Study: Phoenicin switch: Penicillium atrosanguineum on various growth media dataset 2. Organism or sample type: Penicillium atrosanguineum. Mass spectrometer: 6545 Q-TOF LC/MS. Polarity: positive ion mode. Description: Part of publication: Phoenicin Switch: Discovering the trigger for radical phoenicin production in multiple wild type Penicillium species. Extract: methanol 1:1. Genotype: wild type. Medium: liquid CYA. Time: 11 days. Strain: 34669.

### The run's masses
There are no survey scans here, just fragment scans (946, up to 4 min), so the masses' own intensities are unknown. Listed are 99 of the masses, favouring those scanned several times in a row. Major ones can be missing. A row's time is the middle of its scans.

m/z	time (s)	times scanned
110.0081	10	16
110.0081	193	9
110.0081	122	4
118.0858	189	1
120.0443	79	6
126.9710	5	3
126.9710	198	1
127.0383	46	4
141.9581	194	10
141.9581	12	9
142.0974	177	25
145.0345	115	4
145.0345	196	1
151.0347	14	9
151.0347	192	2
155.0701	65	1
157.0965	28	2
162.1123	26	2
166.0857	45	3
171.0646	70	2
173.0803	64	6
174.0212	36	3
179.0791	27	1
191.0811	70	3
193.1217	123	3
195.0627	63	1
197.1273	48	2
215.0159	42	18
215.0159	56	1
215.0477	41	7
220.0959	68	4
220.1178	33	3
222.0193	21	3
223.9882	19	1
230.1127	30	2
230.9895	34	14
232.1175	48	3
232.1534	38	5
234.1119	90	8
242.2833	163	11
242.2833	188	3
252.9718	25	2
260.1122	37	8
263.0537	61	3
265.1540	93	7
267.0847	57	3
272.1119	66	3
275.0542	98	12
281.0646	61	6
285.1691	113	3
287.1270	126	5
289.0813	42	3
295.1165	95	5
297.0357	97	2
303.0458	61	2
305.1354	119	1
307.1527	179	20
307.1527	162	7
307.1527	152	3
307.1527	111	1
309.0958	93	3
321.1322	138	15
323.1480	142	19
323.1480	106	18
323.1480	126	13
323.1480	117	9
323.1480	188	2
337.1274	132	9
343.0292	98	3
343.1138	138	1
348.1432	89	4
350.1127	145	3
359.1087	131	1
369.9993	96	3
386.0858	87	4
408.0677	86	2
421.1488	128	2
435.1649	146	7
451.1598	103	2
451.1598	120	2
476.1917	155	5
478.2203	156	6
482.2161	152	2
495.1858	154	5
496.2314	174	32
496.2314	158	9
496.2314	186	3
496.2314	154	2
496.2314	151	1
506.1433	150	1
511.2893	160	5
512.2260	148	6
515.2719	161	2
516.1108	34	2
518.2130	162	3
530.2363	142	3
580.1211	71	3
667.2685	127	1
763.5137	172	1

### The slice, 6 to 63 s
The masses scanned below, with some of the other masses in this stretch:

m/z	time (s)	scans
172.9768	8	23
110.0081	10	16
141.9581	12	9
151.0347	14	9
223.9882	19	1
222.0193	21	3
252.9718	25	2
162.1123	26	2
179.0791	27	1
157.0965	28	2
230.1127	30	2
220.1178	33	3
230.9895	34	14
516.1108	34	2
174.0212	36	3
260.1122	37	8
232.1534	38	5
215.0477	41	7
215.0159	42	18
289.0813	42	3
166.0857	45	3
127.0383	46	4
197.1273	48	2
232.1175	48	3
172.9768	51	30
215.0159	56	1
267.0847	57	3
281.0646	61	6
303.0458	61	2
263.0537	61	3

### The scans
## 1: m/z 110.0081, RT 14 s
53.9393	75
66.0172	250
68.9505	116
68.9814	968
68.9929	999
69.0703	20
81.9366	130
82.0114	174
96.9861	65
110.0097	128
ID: Likely inorganic or metal-containing ion. This scan alone may not settle the call.

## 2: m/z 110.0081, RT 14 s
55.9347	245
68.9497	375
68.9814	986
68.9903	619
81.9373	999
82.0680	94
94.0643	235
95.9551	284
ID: Likely inorganic or metal-containing ion. This scan alone may not settle the call.

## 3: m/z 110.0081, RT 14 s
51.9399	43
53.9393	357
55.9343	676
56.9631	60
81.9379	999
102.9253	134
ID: Likely inorganic or metal-containing ion.

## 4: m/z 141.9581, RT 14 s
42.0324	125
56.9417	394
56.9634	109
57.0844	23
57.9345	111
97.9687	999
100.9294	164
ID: Likely inorganic or metal-containing ion.

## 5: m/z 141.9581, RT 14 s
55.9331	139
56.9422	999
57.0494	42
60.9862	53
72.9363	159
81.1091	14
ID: Likely inorganic or metal-containing ion.

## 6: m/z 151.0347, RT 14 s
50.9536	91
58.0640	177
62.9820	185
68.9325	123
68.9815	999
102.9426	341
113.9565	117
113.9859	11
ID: Likely inorganic or metal-containing ion. This scan alone may not settle the call.

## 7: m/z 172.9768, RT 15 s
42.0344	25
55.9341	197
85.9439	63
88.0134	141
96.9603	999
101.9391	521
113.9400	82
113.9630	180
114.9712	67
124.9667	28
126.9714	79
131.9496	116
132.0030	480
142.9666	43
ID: Likely inorganic or metal-containing ion.

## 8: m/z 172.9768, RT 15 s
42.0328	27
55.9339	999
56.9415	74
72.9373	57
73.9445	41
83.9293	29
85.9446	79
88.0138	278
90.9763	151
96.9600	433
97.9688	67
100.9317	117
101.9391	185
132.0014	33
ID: Likely inorganic or metal-containing ion.

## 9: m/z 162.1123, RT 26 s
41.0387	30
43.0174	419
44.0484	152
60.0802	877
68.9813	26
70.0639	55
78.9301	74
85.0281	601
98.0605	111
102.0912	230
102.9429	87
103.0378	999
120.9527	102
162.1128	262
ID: Composition C7H16NO3+; not identified further. Likely class: Organonitrogen compounds.

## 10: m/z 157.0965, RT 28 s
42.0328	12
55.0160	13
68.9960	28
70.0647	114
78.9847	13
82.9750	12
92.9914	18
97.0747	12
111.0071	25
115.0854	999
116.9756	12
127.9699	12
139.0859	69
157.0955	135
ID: C7H13N2O2+; most likely C7H12N2O2 as [M+H]+. No structure assigned.
Structure candidates for C7H12N2O2 [M+H]+, most likely first:
  0.33 CC(=O)NC1CCCNC1=O
  0.67 other

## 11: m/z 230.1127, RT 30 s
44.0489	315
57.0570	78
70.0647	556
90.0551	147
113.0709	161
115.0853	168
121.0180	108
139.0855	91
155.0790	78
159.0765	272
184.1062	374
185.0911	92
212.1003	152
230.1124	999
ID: Composition C9H16N3O4+; not identified further. Likely class: Carboxylic acids and derivatives.

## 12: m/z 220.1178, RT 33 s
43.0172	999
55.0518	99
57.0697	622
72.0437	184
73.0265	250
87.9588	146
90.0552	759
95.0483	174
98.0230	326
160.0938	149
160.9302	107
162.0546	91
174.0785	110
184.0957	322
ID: Tentatively pantothenic acid, CC(C)(CO)C(O)C(=O)NCCC(=O)O (C9H17NO5, [M+H]+).
Structure candidates for C9H17NO5 [M+H]+, most likely first:
  0.58 pantothenic acid, CC(C)(CO)C(O)C(=O)NCCC(=O)O
  0.06 2-[(2,4-dihydroxy-3,3-dimethylbutanoyl)amino]propanoic acid, CC(NC(=O)C(O)C(C)(C)CO)C(=O)O
  0.36 other

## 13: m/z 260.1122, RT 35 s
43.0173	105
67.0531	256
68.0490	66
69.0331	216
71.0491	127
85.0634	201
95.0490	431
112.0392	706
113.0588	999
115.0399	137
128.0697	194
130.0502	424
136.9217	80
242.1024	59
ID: Assigned product ions: 130.0502 C5H8NO3+, 113.0588 C6H9O2+, 112.0392 C5H6NO2+, 95.0490 C6H7O+, 69.0331 C4H5O+, 67.0531 C5H7+. Best ion formula, uncertain: C11H18NO6+.

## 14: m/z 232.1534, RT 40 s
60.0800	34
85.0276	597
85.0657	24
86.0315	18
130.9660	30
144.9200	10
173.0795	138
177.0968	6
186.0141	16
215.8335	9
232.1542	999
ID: acylcarnitine; CAR 4:0; C11H21NO4; [M+H]+.

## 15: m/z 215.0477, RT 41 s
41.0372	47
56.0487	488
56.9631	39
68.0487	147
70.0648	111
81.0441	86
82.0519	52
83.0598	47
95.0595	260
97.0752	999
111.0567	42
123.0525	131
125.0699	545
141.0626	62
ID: Fragments: 125.0699 C6H9N2O+, 97.0752 C5H9N2+, 56.0487 C3H6N+. Best ion formula, uncertain: C8H11N2O3S+.

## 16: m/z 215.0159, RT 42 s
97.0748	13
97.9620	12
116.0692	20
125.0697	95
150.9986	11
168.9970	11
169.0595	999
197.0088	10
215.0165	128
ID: Best ion formula, uncertain: C6H8NaO7+. This scan alone may not settle the call. Some main peaks are unassigned, so the spectrum may be mixed.

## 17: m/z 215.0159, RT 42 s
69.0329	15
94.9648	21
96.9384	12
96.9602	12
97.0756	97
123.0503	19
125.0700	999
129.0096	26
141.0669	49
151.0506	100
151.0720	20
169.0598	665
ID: Best ion formula, uncertain: C6H8NaO7+. This scan alone may not settle the call. Some main peaks are unassigned, so the spectrum may be mixed.

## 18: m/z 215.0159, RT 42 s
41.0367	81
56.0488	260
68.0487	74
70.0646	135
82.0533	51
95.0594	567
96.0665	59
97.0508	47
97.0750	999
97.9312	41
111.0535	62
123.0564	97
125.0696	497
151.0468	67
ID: By mass alone: 41.0367 C3H5+.

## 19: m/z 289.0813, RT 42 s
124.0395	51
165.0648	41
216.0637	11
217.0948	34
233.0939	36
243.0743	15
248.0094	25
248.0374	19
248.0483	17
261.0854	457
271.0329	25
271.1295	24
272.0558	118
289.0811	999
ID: Best ion formula, uncertain: C14H13N2O5+.

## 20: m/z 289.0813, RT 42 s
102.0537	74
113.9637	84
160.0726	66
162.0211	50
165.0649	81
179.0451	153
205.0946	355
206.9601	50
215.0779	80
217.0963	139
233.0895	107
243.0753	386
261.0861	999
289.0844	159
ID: Assigned ions: 261.0861 C13H13N2O4+, 243.0753 C13H11N2O3+, 233.0895 C12H13N2O3+, 217.0963 C12H13N2O2+, 205.0946 C11H13N2O2+, 179.0451 C8H7N2O3+. C14H13N2O5+; most likely C14H12N2O5 as [M+H]+. No structure assigned.

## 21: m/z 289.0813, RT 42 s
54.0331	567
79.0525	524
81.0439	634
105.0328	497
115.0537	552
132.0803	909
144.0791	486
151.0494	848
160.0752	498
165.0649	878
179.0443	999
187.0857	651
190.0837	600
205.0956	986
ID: Best ion formula, uncertain: C14H13N2O5+. This scan alone may not settle the call.

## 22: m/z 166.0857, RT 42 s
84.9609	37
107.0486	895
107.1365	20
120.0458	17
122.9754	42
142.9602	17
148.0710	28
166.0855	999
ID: Composition C9H12NO2+; not identified further. This scan alone may not settle the call.

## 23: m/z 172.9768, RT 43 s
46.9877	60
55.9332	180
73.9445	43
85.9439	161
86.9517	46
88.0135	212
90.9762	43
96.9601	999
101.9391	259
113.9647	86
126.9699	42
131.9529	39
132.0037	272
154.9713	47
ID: Likely inorganic or metal-containing ion.

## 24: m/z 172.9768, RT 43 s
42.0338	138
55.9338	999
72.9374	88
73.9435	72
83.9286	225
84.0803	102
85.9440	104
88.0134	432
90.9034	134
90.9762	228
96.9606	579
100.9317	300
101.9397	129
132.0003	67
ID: Likely inorganic or metal-containing ion.

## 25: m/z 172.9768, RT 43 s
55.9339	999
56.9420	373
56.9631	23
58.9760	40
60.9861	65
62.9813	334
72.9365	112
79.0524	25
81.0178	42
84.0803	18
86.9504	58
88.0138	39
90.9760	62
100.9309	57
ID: Likely inorganic or metal-containing ion.

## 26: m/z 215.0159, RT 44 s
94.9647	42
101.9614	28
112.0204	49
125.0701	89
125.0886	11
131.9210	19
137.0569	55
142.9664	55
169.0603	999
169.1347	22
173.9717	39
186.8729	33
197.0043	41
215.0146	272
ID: Best ion formula, uncertain: C6H8NaO7+. This scan alone may not settle the call. Some main peaks are unassigned, so the spectrum may be mixed.

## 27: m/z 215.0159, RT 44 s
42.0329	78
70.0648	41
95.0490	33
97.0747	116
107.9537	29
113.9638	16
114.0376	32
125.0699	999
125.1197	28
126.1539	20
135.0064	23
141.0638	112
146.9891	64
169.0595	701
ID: Best ion formula, uncertain: C6H8NaO7+. This scan alone may not settle the call. Some main peaks are unassigned, so the spectrum may be mixed.

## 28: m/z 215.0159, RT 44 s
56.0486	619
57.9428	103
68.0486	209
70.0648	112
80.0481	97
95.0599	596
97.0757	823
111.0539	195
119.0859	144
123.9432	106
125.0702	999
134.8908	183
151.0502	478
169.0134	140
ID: Unassigned.

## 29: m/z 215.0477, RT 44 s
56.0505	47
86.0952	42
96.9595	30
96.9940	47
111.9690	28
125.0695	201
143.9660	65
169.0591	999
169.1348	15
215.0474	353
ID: Best ion formula, uncertain: C8H11N2O3S+. This scan alone may not settle the call.

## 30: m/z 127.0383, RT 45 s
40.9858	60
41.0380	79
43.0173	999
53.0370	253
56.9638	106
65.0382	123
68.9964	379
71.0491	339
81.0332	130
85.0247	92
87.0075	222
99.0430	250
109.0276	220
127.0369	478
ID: Composition C6H7O3+; not identified further. Likely class: Pyrans.

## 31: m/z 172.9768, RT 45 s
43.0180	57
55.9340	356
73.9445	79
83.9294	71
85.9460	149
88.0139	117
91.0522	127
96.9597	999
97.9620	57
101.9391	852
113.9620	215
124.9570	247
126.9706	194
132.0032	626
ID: Likely inorganic or metal-containing ion.

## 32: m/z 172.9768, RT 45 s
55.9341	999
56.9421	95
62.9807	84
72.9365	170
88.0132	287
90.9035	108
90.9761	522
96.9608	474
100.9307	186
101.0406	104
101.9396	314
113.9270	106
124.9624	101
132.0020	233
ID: Likely inorganic or metal-containing ion.

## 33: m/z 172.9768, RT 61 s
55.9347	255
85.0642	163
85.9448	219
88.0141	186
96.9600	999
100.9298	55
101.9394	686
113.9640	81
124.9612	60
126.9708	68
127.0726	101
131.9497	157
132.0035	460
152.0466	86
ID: Likely inorganic or metal-containing ion.

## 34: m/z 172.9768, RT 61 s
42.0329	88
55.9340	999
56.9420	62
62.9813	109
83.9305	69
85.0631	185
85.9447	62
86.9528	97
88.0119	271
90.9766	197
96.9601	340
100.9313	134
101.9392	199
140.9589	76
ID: Likely inorganic or metal-containing ion.

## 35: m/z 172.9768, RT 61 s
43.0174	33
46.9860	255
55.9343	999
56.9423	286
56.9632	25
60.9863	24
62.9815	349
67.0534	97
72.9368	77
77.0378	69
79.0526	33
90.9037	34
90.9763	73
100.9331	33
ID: Likely inorganic or metal-containing ion.

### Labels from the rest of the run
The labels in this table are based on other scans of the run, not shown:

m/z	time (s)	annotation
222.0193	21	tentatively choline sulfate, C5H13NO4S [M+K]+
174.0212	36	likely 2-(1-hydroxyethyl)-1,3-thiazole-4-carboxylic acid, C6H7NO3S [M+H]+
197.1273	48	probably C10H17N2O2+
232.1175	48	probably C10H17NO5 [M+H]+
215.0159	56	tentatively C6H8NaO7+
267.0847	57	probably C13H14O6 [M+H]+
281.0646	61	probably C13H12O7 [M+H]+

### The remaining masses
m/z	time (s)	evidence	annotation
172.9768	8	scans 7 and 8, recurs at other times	probably an inorganic or metal-containing ion (perhaps background, or a peak's tail)
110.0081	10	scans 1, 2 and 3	probably an inorganic or metal-containing ion
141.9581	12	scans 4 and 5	probably an inorganic or metal-containing ion
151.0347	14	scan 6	probably an inorganic or metal-containing ion
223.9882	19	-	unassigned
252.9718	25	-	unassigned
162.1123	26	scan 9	C7H16NO3+
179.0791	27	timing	probably [M+Na]+ of the molecule that gives 157.0965 (C7H12N2O2)
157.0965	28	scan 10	probably C7H12N2O2 [M+H]+
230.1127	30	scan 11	C9H16N3O4+
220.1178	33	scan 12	tentatively pantothenic acid, C9H17NO5 [M+H]+
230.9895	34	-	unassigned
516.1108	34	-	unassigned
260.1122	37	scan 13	tentatively C11H18NO6+
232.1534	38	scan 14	CAR 4:0, C11H21NO4 [M+H]+
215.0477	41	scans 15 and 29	tentatively C8H11N2O3S+
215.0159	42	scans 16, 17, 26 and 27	tentatively C6H8NaO7+ (the spectrum may be mixed)
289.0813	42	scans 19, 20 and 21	probably C14H12N2O5 [M+H]+
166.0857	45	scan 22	probably C9H12NO2+
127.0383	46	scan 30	C6H7O3+
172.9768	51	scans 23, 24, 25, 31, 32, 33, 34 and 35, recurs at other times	probably an inorganic or metal-containing ion (perhaps background, or a peak's tail)
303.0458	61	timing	probably [M+Na]+ of the molecule that gives 281.0646 (C13H12O7)
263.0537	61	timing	probably [M+H-H2O]+ of the molecule that gives 281.0646 (C13H12O7)

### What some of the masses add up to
- At 28 s, 2 masses probably come from one molecule, C7H12N2O2: 157.0965 [M+H]+ and 179.0791 [M+Na]+.
- At 61 s, 3 masses probably come from one molecule, C13H12O7: 281.0646 [M+H]+, 303.0458 [M+Na]+ and 263.0537 [M+H-H2O]+.